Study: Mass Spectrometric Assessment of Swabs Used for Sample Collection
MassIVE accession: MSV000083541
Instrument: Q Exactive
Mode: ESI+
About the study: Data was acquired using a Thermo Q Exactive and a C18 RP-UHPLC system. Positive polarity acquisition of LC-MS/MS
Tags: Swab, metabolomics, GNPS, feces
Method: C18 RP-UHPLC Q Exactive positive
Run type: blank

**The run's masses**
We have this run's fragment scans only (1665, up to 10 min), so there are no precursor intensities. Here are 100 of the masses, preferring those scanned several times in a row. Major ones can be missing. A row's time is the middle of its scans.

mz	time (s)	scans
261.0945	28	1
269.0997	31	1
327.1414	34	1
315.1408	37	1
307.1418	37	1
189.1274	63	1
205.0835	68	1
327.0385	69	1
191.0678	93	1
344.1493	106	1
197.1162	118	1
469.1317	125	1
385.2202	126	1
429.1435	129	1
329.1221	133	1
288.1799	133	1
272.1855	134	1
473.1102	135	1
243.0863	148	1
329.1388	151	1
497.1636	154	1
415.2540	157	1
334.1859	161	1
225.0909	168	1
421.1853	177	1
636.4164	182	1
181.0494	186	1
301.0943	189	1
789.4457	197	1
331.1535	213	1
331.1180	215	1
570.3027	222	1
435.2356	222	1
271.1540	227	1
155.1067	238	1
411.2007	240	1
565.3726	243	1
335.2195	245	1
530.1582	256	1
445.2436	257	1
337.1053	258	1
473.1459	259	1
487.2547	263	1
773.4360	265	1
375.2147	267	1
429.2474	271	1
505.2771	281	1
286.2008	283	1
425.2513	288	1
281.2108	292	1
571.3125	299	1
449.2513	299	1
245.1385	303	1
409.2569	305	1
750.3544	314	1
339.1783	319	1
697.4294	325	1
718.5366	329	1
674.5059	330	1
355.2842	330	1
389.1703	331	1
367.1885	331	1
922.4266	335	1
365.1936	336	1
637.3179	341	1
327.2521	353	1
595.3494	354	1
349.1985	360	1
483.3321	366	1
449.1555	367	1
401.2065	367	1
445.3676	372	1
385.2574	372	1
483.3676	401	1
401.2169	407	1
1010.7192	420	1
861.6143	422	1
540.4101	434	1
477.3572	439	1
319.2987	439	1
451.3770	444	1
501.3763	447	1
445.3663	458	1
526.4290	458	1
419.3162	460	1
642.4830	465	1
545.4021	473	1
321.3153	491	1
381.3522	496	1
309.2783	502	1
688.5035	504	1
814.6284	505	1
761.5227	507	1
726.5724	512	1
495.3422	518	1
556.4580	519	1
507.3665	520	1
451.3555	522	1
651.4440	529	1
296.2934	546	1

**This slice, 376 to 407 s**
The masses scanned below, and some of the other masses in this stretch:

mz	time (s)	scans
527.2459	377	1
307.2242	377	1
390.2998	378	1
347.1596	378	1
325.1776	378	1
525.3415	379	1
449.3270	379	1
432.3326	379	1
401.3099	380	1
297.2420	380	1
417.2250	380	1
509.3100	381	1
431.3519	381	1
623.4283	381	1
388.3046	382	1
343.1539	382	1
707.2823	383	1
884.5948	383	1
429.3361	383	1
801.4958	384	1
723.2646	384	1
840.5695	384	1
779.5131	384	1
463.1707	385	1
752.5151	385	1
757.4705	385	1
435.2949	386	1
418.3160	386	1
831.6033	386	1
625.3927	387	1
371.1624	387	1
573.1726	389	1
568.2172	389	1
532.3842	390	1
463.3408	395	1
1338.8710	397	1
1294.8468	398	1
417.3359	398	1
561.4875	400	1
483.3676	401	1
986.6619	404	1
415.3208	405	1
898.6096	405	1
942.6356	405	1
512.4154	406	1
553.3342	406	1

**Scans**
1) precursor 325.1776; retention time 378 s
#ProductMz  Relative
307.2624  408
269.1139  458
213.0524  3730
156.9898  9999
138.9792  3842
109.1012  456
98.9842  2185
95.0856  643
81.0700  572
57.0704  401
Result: Likely formula C14H29O6P ([M+H]+, ion C14H30O6P+). Confidence 0.88. Likely class: Organic phosphonic acids and derivatives.
Fragment ions:
57.0704: C4H9+
81.0700: C6H9+
95.0856: C7H11+
98.9842: H4O4P+
109.1012: C8H13+
138.9792: C2H4O5P+
156.9898: C2H6O6P+
213.0524: C6H14O6P+
269.1139: C10H22O6P+ loss of C4H8

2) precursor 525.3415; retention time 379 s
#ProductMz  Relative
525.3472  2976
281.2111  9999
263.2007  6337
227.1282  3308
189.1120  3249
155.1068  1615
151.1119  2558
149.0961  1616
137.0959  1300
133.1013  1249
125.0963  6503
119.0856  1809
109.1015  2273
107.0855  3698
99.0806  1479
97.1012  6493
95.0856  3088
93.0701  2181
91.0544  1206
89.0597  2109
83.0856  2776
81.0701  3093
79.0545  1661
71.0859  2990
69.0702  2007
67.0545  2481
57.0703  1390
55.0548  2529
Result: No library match. Tentative formulas, best first: C29H49O8+, score 0.81. Assuming C29H49O8+: peaks explained: 281.2111 C17H29O3+, 263.2007 C17H27O2+, 227.1282 C12H19O4+, 189.1120 C9H17O4+, 155.1068 C9H15O2+, 151.1119 C10H15O+, 149.0961 C10H13O+, 137.0959 C9H13O+, 133.1013 C10H13+, 125.0963 C8H13O+, 119.0856 C9H11+, 109.1015 C8H13+, 107.0855 C8H11+, 99.0806 C6H11O+, 97.1012 C7H13+, 95.0856 C7H11+, 93.0701 C7H9+, 91.0544 C7H7+, 83.0856 C6H11+, 81.0701 C6H9+, 79.0545 C6H7+, 71.0859 C5H11+, 69.0702 C5H9+, 67.0545 C5H7+, 57.0703 C4H9+, 55.0548 C4H7+.

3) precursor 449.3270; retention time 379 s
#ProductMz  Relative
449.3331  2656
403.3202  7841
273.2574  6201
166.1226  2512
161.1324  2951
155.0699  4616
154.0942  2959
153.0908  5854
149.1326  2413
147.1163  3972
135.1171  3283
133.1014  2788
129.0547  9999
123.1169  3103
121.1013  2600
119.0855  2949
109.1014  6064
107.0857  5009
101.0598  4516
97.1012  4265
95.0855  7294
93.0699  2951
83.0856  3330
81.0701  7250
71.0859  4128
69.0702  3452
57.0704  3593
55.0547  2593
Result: Precursor ion composition C27H45O5+; no structure assigned.
Fragment ions:
55.0547: C4H7+
57.0704: C4H9+
69.0702: C5H9+
71.0859: C5H11+
81.0701: C6H9+
83.0856: C6H11+
93.0699: C7H9+
95.0855: C7H11+
97.1012: C7H13+
101.0598: C5H9O2+
107.0857: C8H11+
109.1014: C8H13+
119.0855: C9H11+
123.1169: C9H15+
129.0547: C6H9O3+
133.1014: C10H13+
135.1171: C10H15+
147.1163: C11H15+
149.1326: C11H17+
153.0908: C9H13O2+
155.0699: C8H11O3+
161.1324: C12H17+
273.2574: C20H33+
403.3202: C26H43O3+ loss of CH2O2

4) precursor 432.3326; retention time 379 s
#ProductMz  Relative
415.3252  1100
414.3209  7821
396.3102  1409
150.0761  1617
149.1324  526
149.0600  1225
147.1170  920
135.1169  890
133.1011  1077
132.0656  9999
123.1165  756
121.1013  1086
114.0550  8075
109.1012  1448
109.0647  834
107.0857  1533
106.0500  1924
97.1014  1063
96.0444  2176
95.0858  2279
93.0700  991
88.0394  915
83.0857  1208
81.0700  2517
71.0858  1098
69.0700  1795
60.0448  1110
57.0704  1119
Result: Formula C23H45NO6 ([M+H]+), rings plus double bonds: 2. No structure assigned.
Fragment ions:
57.0704: C4H9+
60.0448: C2H6NO+
69.0700: C5H9+
71.0858: C5H11+
81.0700: C6H9+
83.0857: C6H11+
88.0394: C3H6NO2+
93.0700: C7H9+
95.0858: C7H11+
96.0444: C5H6NO+
97.1014: C7H13+
106.0500: C3H8NO3+
107.0857: C8H11+
109.0647: C7H9O+
109.1012: C8H13+
114.0550: C5H8NO2+
123.1165: C9H15+
132.0656: C5H10NO3+
133.1011: C10H13+
135.1169: C10H15+
147.1170: C11H15+
149.0600: C9H9O2+
149.1324: C11H17+
150.0761: C5H12NO4+
396.3102: C23H42NO4+ loss of 2 H2O
414.3209: C23H44NO5+ loss of H2O

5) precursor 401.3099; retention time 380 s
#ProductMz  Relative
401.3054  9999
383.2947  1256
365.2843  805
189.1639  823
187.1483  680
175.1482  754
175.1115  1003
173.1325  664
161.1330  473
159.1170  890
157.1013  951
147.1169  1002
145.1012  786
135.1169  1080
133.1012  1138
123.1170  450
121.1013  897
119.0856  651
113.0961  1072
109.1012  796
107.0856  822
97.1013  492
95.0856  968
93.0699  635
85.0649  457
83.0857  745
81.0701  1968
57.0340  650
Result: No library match. No formula scored well. Small ions: 173.1325 C13H17+, 161.1330 C12H17+, 159.1170 C12H15+, 157.1013 C12H13+, 147.1169 C11H15+, 145.1012 C11H13+, 135.1169 C10H15+, 133.1012 C10H13+, 123.1170 C9H15+, 119.0856 C9H11+, 113.0961 C7H13O+, 109.1012 C8H13+, 107.0856 C8H11+, 97.1013 C7H13+, 95.0856 C7H11+, 93.0699 C7H9+, 85.0649 C5H9O+, 83.0857 C6H11+, 81.0701 C6H9+, 57.0340 C3H5O+.

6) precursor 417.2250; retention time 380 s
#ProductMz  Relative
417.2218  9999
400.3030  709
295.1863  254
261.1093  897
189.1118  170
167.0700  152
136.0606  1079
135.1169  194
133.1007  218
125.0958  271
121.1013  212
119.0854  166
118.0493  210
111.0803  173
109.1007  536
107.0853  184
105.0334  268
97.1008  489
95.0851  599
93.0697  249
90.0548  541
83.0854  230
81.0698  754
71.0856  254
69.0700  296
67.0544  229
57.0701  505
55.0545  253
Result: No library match. No formula scored well. Small ions: 135.1169 C10H15+, 133.1007 C10H13+, 119.0854 C9H11+, 118.0493 C4H8NO3+, 111.0803 C7H11O+, 109.1007 C8H13+, 107.0853 C8H11+, 97.1008 C7H13+, 95.0851 C7H11+, 93.0697 C7H9+, 90.0548 C3H8NO2+, 83.0854 C6H11+, 81.0698 C6H9+, 71.0856 C5H11+, 69.0700 C5H9+, 67.0544 C5H7+, 57.0701 C4H9+, 55.0545 C4H7+.

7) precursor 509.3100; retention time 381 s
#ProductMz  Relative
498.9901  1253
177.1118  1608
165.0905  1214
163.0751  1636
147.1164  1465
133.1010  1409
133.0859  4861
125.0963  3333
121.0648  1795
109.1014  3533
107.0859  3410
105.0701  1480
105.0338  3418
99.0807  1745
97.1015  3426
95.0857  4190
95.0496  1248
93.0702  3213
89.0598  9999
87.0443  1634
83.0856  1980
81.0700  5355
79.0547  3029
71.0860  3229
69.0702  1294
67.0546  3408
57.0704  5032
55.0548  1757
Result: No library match. Tentative formulas, best first: C28H45O8+, score 0.80. Assuming C28H45O8+: assigned product ions: 165.0905 C10H13O2+, 163.0751 C10H11O2+, 147.1164 C11H15+, 133.1010 C10H13+, 125.0963 C8H13O+, 121.0648 C8H9O+, 109.1014 C8H13+, 107.0859 C8H11+, 105.0701 C8H9+, 105.0338 C7H5O+, 99.0807 C6H11O+, 97.1015 C7H13+, 95.0857 C7H11+, 95.0496 C6H7O+, 93.0702 C7H9+, 87.0443 C4H7O2+, 83.0856 C6H11+, 81.0700 C6H9+, 79.0547 C6H7+, 71.0860 C5H11+, 69.0702 C5H9+, 67.0546 C5H7+, 57.0704 C4H9+, 55.0548 C4H7+.

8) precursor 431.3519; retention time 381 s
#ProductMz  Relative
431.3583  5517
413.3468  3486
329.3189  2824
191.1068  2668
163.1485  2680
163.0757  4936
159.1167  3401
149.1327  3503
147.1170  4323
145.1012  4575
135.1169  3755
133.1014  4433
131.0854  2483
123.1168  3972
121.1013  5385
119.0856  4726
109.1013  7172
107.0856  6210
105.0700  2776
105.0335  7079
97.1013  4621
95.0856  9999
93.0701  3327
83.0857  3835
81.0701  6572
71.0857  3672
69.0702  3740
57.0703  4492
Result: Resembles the [M+H-H2O]+ spectrum of 22R-hydroxycholesterol (LMST01010086) (CC(C)CCC(O)C(C)C1CCC2C3CC=C4CC(O)CCC4(C)C3CCC12C, m/z 385.3465); the precursor differs by +CH2O2. Ion formula C28H47O3+. The formula is firmer than the structure.
Fragment ions:
57.0703: C4H9+
69.0702: C5H9+
71.0857: C5H11+
81.0701: C6H9+
83.0857: C6H11+
93.0701: C7H9+
95.0856: C7H11+
97.1013: C7H13+
105.0700: C8H9+
107.0856: C8H11+
109.1013: C8H13+
119.0856: C9H11+
123.1168: C9H15+
131.0854: C10H11+
133.1014: C10H13+
135.1169: C10H15+
145.1012: C11H13+
147.1170: C11H15+
149.1327: C11H17+
159.1167: C12H15+
163.1485: C12H19+
191.1068: C12H15O2+

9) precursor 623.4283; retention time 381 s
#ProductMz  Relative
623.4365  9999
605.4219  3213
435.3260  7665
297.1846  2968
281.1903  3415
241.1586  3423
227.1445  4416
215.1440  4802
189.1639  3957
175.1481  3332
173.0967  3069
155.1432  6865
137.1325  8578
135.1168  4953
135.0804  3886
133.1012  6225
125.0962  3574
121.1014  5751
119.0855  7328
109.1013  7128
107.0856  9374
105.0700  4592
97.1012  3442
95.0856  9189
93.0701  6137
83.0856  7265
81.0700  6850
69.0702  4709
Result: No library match. Tentative formulas, best first: C39H59O6+, score 0.18. Small ions: 155.1432 C10H19O+, 137.1325 C10H17+, 135.1168 C10H15+, 135.0804 C9H11O+, 133.1012 C10H13+, 125.0962 C8H13O+, 119.0855 C9H11+, 109.1013 C8H13+, 107.0856 C8H11+, 105.0700 C8H9+, 97.1012 C7H13+, 95.0856 C7H11+, 93.0701 C7H9+, 83.0856 C6H11+, 81.0700 C6H9+, 69.0702 C5H9+.

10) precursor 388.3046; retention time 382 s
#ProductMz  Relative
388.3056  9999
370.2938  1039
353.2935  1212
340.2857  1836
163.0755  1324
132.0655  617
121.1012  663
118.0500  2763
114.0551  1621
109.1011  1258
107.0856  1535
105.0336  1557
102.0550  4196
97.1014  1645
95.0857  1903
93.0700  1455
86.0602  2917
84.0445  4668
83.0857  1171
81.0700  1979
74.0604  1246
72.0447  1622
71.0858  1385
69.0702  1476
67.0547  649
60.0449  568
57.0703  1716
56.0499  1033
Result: The ion is C21H42NO5+. Confidence 0.99.
Fragment ions:
56.0499: C3H6N+
57.0703: C4H9+
60.0449: C2H6NO+
67.0547: C5H7+
69.0702: C5H9+
71.0858: C5H11+
72.0447: C3H6NO+
74.0604: C3H8NO+
81.0700: C6H9+
83.0857: C6H11+
84.0445: C4H6NO+
86.0602: C4H8NO+
93.0700: C7H9+
95.0857: C7H11+
97.1014: C7H13+
102.0550: C4H8NO2+
105.0336: C7H5O+
107.0856: C8H11+
109.1011: C8H13+
114.0551: C5H8NO2+
118.0500: C4H8NO3+
132.0655: C5H10NO3+
163.0755: C10H11O2+
340.2857: C20H38NO3+ loss of CH4O2
388.3056: precursor

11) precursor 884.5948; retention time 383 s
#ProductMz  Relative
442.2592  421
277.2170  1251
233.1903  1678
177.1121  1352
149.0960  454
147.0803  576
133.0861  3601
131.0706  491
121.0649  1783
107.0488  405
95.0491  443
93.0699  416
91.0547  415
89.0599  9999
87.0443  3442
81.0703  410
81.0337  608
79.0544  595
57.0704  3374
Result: [M+NH4]+ of C44H82O16; best candidate, uncertain: CC(C)(C)CC(C)(C)c1ccc(OCCOCCOCCOCCOCCOCCOCCOCCOCCOCCOCCOCCOCCOCCOCCO)cc1. Confidence 0.63. Likely class: Benzene and substituted derivatives.
Fragment ions:
57.0704: C4H9+
79.0544: C6H7+
81.0337: C5H5O+
81.0703: C6H9+
87.0443: C4H7O2+
89.0599: C4H9O2+
91.0547: C7H7+
93.0699: C7H9+
95.0491: C6H7O+
107.0488: C7H7O+
121.0649: C8H9O+
131.0706: C6H11O3+
133.0861: C6H13O3+
147.0803: C10H11O+
149.0960: C10H13O+
177.1121: C8H17O4+
233.1903: C16H25O+
277.2170: C18H29O2+
442.2592: C26H36NO5+
Ranked candidates for C44H82O16 [M+NH4]+:
CC(C)(C)CC(C)(C)c1ccc(OCCOCCOCCOCCOCCOCCOCCOCCOCCOCCOCCOCCOCCOCCOCCO)cc1: 63%
not listed: 37%

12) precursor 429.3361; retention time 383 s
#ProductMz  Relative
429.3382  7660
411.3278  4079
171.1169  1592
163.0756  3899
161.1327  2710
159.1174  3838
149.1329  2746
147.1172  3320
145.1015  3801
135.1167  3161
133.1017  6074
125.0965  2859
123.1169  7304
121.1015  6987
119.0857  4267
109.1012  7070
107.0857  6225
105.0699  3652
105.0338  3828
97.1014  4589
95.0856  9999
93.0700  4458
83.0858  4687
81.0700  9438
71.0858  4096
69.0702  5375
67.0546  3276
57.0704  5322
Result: Likely formula C28H44O3 ([M+H]+, ion C28H45O3+). Confidence 0.84.
Fragment ions:
57.0704: C4H9+
67.0546: C5H7+
69.0702: C5H9+
71.0858: C5H11+
81.0700: C6H9+
83.0858: C6H11+
93.0700: C7H9+
95.0856: C7H11+
97.1014: C7H13+
105.0338: C7H5O+
105.0699: C8H9+
107.0857: C8H11+
109.1012: C8H13+
119.0857: C9H11+
123.1169: C9H15+
125.0965: C8H13O+
133.1017: C10H13+
135.1167: C10H15+
145.1015: C11H13+
147.1172: C11H15+
149.1329: C11H17+
159.1174: C12H15+
161.1327: C12H17+
163.0756: C10H11O2+
171.1169: C13H15+
411.3278: C28H43O2+ loss of H2O
429.3382: precursor

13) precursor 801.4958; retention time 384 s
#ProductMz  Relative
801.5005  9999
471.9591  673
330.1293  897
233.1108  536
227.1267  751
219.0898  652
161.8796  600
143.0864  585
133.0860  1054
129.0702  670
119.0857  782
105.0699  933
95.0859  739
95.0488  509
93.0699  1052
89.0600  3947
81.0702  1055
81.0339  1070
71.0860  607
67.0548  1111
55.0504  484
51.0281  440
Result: Likely formula C40H74O14 ([M+Na]+, ion C40H74NaO14+). Another ion of the same compound would help confirm this. Confidence 0.84.
Fragment ions:
67.0548: C5H7+
71.0860: C5H11+
81.0339: C5H5O+
81.0702: C6H9+
89.0600: C4H9O2+
93.0699: C7H9+
95.0488: C6H7O+
95.0859: C7H11+
105.0699: C8H9+
119.0857: C9H11+
129.0702: C10H9+
133.0860: C6H13O3+
143.0864: C11H11+
801.5005: precursor

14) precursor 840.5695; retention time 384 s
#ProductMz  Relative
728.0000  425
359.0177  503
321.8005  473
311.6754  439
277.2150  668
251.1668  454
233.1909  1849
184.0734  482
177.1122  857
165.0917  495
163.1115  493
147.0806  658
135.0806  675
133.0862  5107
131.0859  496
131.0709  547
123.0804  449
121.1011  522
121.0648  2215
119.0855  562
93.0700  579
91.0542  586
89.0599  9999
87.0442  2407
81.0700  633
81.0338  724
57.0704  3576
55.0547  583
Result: [M+NH4]+ of C42H78O15, probably Triton X-100.14, CC(C)(C)CC(C)(C)c1ccc(OCCOCCOCCOCCOCCOCCOCCOCCOCCOCCOCCOCCOCCOCCO)cc1. Confidence 0.74. Likely class: Benzene and substituted derivatives.
Fragment ions:
55.0547: C4H7+
57.0704: C4H9+
81.0338: C5H5O+
81.0700: C6H9+
87.0442: C4H7O2+
89.0599: C4H9O2+
91.0542: C7H7+
93.0700: C7H9+
119.0855: C9H11+
121.0648: C8H9O+
123.0804: C8H11O+
131.0709: C6H11O3+
131.0859: C10H11+
133.0862: C6H13O3+
135.0806: C9H11O+
147.0806: C10H11O+
163.1115: C11H15O+
165.0917: C10H13O2+
177.1122: C8H17O4+
233.1909: C16H25O+
Ranked candidates for C42H78O15 [M+NH4]+:
Triton X-100.14, CC(C)(C)CC(C)(C)c1ccc(OCCOCCOCCOCCOCCOCCOCCOCCOCCOCCOCCOCCOCCOCCO)cc1: 74%
CCCCCCCCc1ccc(OCCOCCOCCOCCOCCOCCOCCOCCOCCOCCOCCOCCOCCOCCO)cc1: 3%
not listed: 23%

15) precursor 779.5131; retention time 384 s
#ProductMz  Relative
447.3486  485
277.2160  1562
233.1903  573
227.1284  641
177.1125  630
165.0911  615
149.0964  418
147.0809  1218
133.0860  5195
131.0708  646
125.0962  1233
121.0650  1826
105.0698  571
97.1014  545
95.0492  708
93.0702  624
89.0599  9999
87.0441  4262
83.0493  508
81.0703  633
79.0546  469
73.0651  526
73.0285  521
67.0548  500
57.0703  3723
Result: Comes out with scan 13, and the two masses fit one molecule, C40H74O14, as [M+Na]+ there and [M+H]+ here. [M+H]+ of C40H74O14; best candidate, uncertain: Triton X-100.13, CC(C)(C)CC(C)(C)c1ccc(OCCOCCOCCOCCOCCOCCOCCOCCOCCOCCOCCOCCOCCO)cc1. Confidence 0.52. Likely class: Benzene and substituted derivatives.
Fragment ions:
57.0703: C4H9+
67.0548: C5H7+
73.0285: C3H5O2+
73.0651: C4H9O+
79.0546: C6H7+
81.0703: C6H9+
83.0493: C5H7O+
87.0441: C4H7O2+
89.0599: C4H9O2+
93.0702: C7H9+
95.0492: C6H7O+
97.1014: C7H13+
105.0698: C8H9+
121.0650: C8H9O+
125.0962: C8H13O+
131.0708: C6H11O3+
133.0860: C6H13O3+
147.0809: C10H11O+
149.0964: C10H13O+
165.0911: C10H13O2+
177.1125: C8H17O4+
227.1284: C12H19O4+
233.1903: C16H25O+
277.2160: C18H29O2+
Ranked candidates for C40H74O14 [M+H]+:
Triton X-100.13, CC(C)(C)CC(C)(C)c1ccc(OCCOCCOCCOCCOCCOCCOCCOCCOCCOCCOCCOCCOCCO)cc1: 52%
CCCCCCCCc1ccc(OCCOCCOCCOCCOCCOCCOCCOCCOCCOCCOCCOCCOCCO)cc1: 5%
not listed: 43%

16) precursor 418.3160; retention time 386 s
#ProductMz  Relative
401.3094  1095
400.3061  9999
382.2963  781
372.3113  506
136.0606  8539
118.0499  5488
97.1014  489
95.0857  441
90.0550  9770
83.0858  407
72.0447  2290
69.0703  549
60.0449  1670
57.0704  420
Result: Likely formula C22H43NO6 ([M+H]+, ion C22H44NO6+). Confidence 0.98.
Fragment ions:
57.0704: C4H9+
60.0449: C2H6NO+
69.0703: C5H9+
72.0447: C3H6NO+
83.0858: C6H11+
90.0550: C3H8NO2+
95.0857: C7H11+
97.1014: C7H13+
118.0499: C4H8NO3+
136.0606: C4H10NO4+
372.3113: C21H42NO4+ loss of CH2O2
382.2963: C22H40NO4+ loss of 2 H2O
400.3061: C22H42NO5+ loss of H2O

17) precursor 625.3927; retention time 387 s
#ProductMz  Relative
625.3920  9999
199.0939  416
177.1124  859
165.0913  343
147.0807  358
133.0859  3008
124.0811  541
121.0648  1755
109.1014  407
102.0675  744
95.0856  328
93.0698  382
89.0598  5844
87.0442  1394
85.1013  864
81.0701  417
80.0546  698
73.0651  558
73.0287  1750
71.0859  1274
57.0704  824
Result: Likely formula C32H58O10 ([M+Na]+, ion C32H58NaO10+). Another ion of the same compound would help confirm this. Confidence 0.82.
Fragment ions:
57.0704: C4H9+
71.0859: C5H11+
73.0287: C3H5O2+
73.0651: C4H9O+
81.0701: C6H9+
85.1013: C6H13+
87.0442: C4H7O2+
89.0598: C4H9O2+
93.0698: C7H9+
95.0856: C7H11+
109.1014: C8H13+
121.0648: C8H9O+
133.0859: C6H13O3+
147.0807: C10H11O+
165.0913: C10H13O2+
177.1124: C8H17O4+
199.0939: C8H16NaO4+
625.3920: precursor

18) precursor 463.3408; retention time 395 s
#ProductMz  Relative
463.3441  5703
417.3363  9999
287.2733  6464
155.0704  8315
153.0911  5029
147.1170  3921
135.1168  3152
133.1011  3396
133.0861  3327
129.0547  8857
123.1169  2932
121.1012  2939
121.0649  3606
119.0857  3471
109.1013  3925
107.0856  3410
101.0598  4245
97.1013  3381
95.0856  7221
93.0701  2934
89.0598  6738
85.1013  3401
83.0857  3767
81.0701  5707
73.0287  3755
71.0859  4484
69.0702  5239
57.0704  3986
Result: The ion is C28H47O5+. Confidence 0.95.
Fragment ions:
57.0704: C4H9+
69.0702: C5H9+
71.0859: C5H11+
73.0287: C3H5O2+
81.0701: C6H9+
83.0857: C6H11+
85.1013: C6H13+
93.0701: C7H9+
95.0856: C7H11+
97.1013: C7H13+
101.0598: C5H9O2+
107.0856: C8H11+
109.1013: C8H13+
119.0857: C9H11+
121.0649: C8H9O+
123.1169: C9H15+
129.0547: C6H9O3+
133.1011: C10H13+
135.1168: C10H15+
147.1170: C11H15+
153.0911: C9H13O2+
155.0704: C8H11O3+
287.2733: C21H35+
417.3363: C27H45O3+ loss of CH2O2
463.3441: precursor

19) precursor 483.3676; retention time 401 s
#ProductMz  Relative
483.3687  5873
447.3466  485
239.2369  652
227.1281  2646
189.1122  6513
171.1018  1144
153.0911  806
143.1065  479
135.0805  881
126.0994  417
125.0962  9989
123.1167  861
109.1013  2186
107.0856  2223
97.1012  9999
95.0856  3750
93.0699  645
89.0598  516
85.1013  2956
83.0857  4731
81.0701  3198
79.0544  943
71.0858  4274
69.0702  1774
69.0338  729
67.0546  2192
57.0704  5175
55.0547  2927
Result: Best formula C28H50O6 as [M+H]+; not identified further.
Fragment ions:
55.0547: C4H7+
57.0704: C4H9+
67.0546: C5H7+
69.0338: C4H5O+
69.0702: C5H9+
71.0858: C5H11+
79.0544: C6H7+
81.0701: C6H9+
83.0857: C6H11+
85.1013: C6H13+
93.0699: C7H9+
95.0856: C7H11+
97.1012: C7H13+
107.0856: C8H11+
109.1013: C8H13+
123.1167: C9H15+
125.0962: C8H13O+
135.0805: C9H11O+
143.1065: C8H15O2+
153.0911: C9H13O2+
171.1018: C9H15O3+
189.1122: C9H17O4+
227.1281: C12H19O4+
239.2369: C16H31O+
447.3466: C28H47O4+ loss of 2 H2O
483.3687: precursor

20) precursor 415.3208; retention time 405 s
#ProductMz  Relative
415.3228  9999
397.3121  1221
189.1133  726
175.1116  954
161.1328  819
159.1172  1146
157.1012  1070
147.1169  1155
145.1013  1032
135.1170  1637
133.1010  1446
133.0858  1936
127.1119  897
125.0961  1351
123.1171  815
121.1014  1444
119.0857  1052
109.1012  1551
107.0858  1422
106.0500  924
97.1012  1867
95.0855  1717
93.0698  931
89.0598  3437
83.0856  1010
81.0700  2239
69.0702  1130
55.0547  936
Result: The ion is C27H43O3+. Confidence 1.00.
Fragment ions:
55.0547: C4H7+
69.0702: C5H9+
81.0700: C6H9+
83.0856: C6H11+
93.0698: C7H9+
95.0855: C7H11+
97.1012: C7H13+
107.0858: C8H11+
109.1012: C8H13+
119.0857: C9H11+
123.1171: C9H15+
125.0961: C8H13O+
127.1119: C8H15O+
133.1010: C10H13+
135.1170: C10H15+
145.1013: C11H13+
147.1169: C11H15+
157.1012: C12H13+
159.1172: C12H15+
161.1328: C12H17+
175.1116: C12H15O+
397.3121: C27H41O2+ loss of H2O
415.3228: precursor

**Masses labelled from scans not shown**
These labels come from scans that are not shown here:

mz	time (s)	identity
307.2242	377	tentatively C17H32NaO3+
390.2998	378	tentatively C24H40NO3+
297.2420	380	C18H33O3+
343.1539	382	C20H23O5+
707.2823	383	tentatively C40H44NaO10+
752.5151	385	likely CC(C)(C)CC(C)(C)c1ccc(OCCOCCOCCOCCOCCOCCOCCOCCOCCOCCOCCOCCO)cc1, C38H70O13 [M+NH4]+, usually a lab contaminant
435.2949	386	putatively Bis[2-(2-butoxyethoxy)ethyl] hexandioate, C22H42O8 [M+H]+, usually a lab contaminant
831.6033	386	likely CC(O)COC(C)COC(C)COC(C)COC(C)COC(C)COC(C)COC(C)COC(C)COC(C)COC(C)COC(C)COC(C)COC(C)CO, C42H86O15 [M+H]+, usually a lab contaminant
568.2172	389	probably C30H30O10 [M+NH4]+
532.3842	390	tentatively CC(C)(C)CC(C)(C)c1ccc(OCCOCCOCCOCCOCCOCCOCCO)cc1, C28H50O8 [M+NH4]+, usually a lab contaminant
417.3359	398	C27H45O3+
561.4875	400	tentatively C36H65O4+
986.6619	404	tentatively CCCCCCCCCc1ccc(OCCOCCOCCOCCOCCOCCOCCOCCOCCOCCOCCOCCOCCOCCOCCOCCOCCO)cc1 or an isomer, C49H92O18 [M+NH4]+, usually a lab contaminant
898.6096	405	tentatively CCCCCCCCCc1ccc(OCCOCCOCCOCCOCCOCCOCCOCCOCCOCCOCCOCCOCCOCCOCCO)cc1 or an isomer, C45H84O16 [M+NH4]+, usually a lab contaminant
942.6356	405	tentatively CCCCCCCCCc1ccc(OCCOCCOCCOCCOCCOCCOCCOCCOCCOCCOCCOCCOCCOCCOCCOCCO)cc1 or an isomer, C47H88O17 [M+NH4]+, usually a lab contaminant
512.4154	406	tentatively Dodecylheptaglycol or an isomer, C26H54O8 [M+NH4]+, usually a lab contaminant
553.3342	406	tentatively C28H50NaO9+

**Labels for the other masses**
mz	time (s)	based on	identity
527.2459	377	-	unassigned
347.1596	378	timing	probably [M+Na]+ of the molecule that gives 325.1776 (C14H29O6P)
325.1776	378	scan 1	probably C14H29O6P [M+H]+
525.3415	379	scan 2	unassigned
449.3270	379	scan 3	C27H45O5+
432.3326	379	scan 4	probably C23H45NO6 [M+H]+
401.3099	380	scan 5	unassigned
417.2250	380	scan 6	unassigned
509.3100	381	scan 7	unassigned
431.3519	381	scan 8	C28H47O3+
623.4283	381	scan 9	unassigned
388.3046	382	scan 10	C21H42NO5+
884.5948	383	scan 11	tentatively CC(C)(C)CC(C)(C)c1ccc(OCCOCCOCCOCCOCCOCCOCCOCCOCCOCCOCCOCCOCCOCCOCCO)cc1, C44H82O16 [M+NH4]+, usually a lab contaminant
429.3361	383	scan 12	probably C28H44O3 [M+H]+
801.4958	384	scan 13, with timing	probably [M+Na]+ of the molecule that gives 779.5131 (tentatively Triton X-100.13), usually a lab contaminant
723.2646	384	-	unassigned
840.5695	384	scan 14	likely Triton X-100.14, C42H78O15 [M+NH4]+, usually a lab contaminant
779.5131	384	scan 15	tentatively Triton X-100.13, C40H74O14 [M+H]+, usually a lab contaminant
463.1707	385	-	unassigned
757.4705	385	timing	probably [M+Na]+ of the molecule that gives 752.5151 (C38H70O13), usually a lab contaminant
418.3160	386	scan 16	probably C22H43NO6 [M+H]+
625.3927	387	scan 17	probably C32H58O10 [M+Na]+, in a PEG-type series, so probably a contaminant
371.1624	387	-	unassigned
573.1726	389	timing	probably [M+Na]+ of the molecule that gives 568.2172 (C30H30O10)
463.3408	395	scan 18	C28H47O5+
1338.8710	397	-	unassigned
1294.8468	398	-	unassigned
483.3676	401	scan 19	probably C28H50O6 [M+H]+
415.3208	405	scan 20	C27H43O3+

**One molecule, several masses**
- At 378 s, 2 masses probably come from one molecule, C14H29O6P: 325.1776 [M+H]+ and 347.1596 [M+Na]+.
- At 384 s, 2 masses probably come from one molecule, tentatively Triton X-100.13 (C40H74O14), usually a lab contaminant: 779.5131 [M+H]+ and 801.4958 [M+Na]+.
- At 385 s, 2 masses probably come from one molecule, likely CC(C)(C)CC(C)(C)c1ccc(OCCOCCOCCOCCOCCOCCOCCOCCOCCOCCOCCOCCO)cc1 (C38H70O13), usually a lab contaminant: 752.5151 [M+NH4]+ and 757.4705 [M+Na]+.
- At 389 s, 2 masses probably come from one molecule, C30H30O10: 568.2172 [M+NH4]+ and 573.1726 [M+Na]+.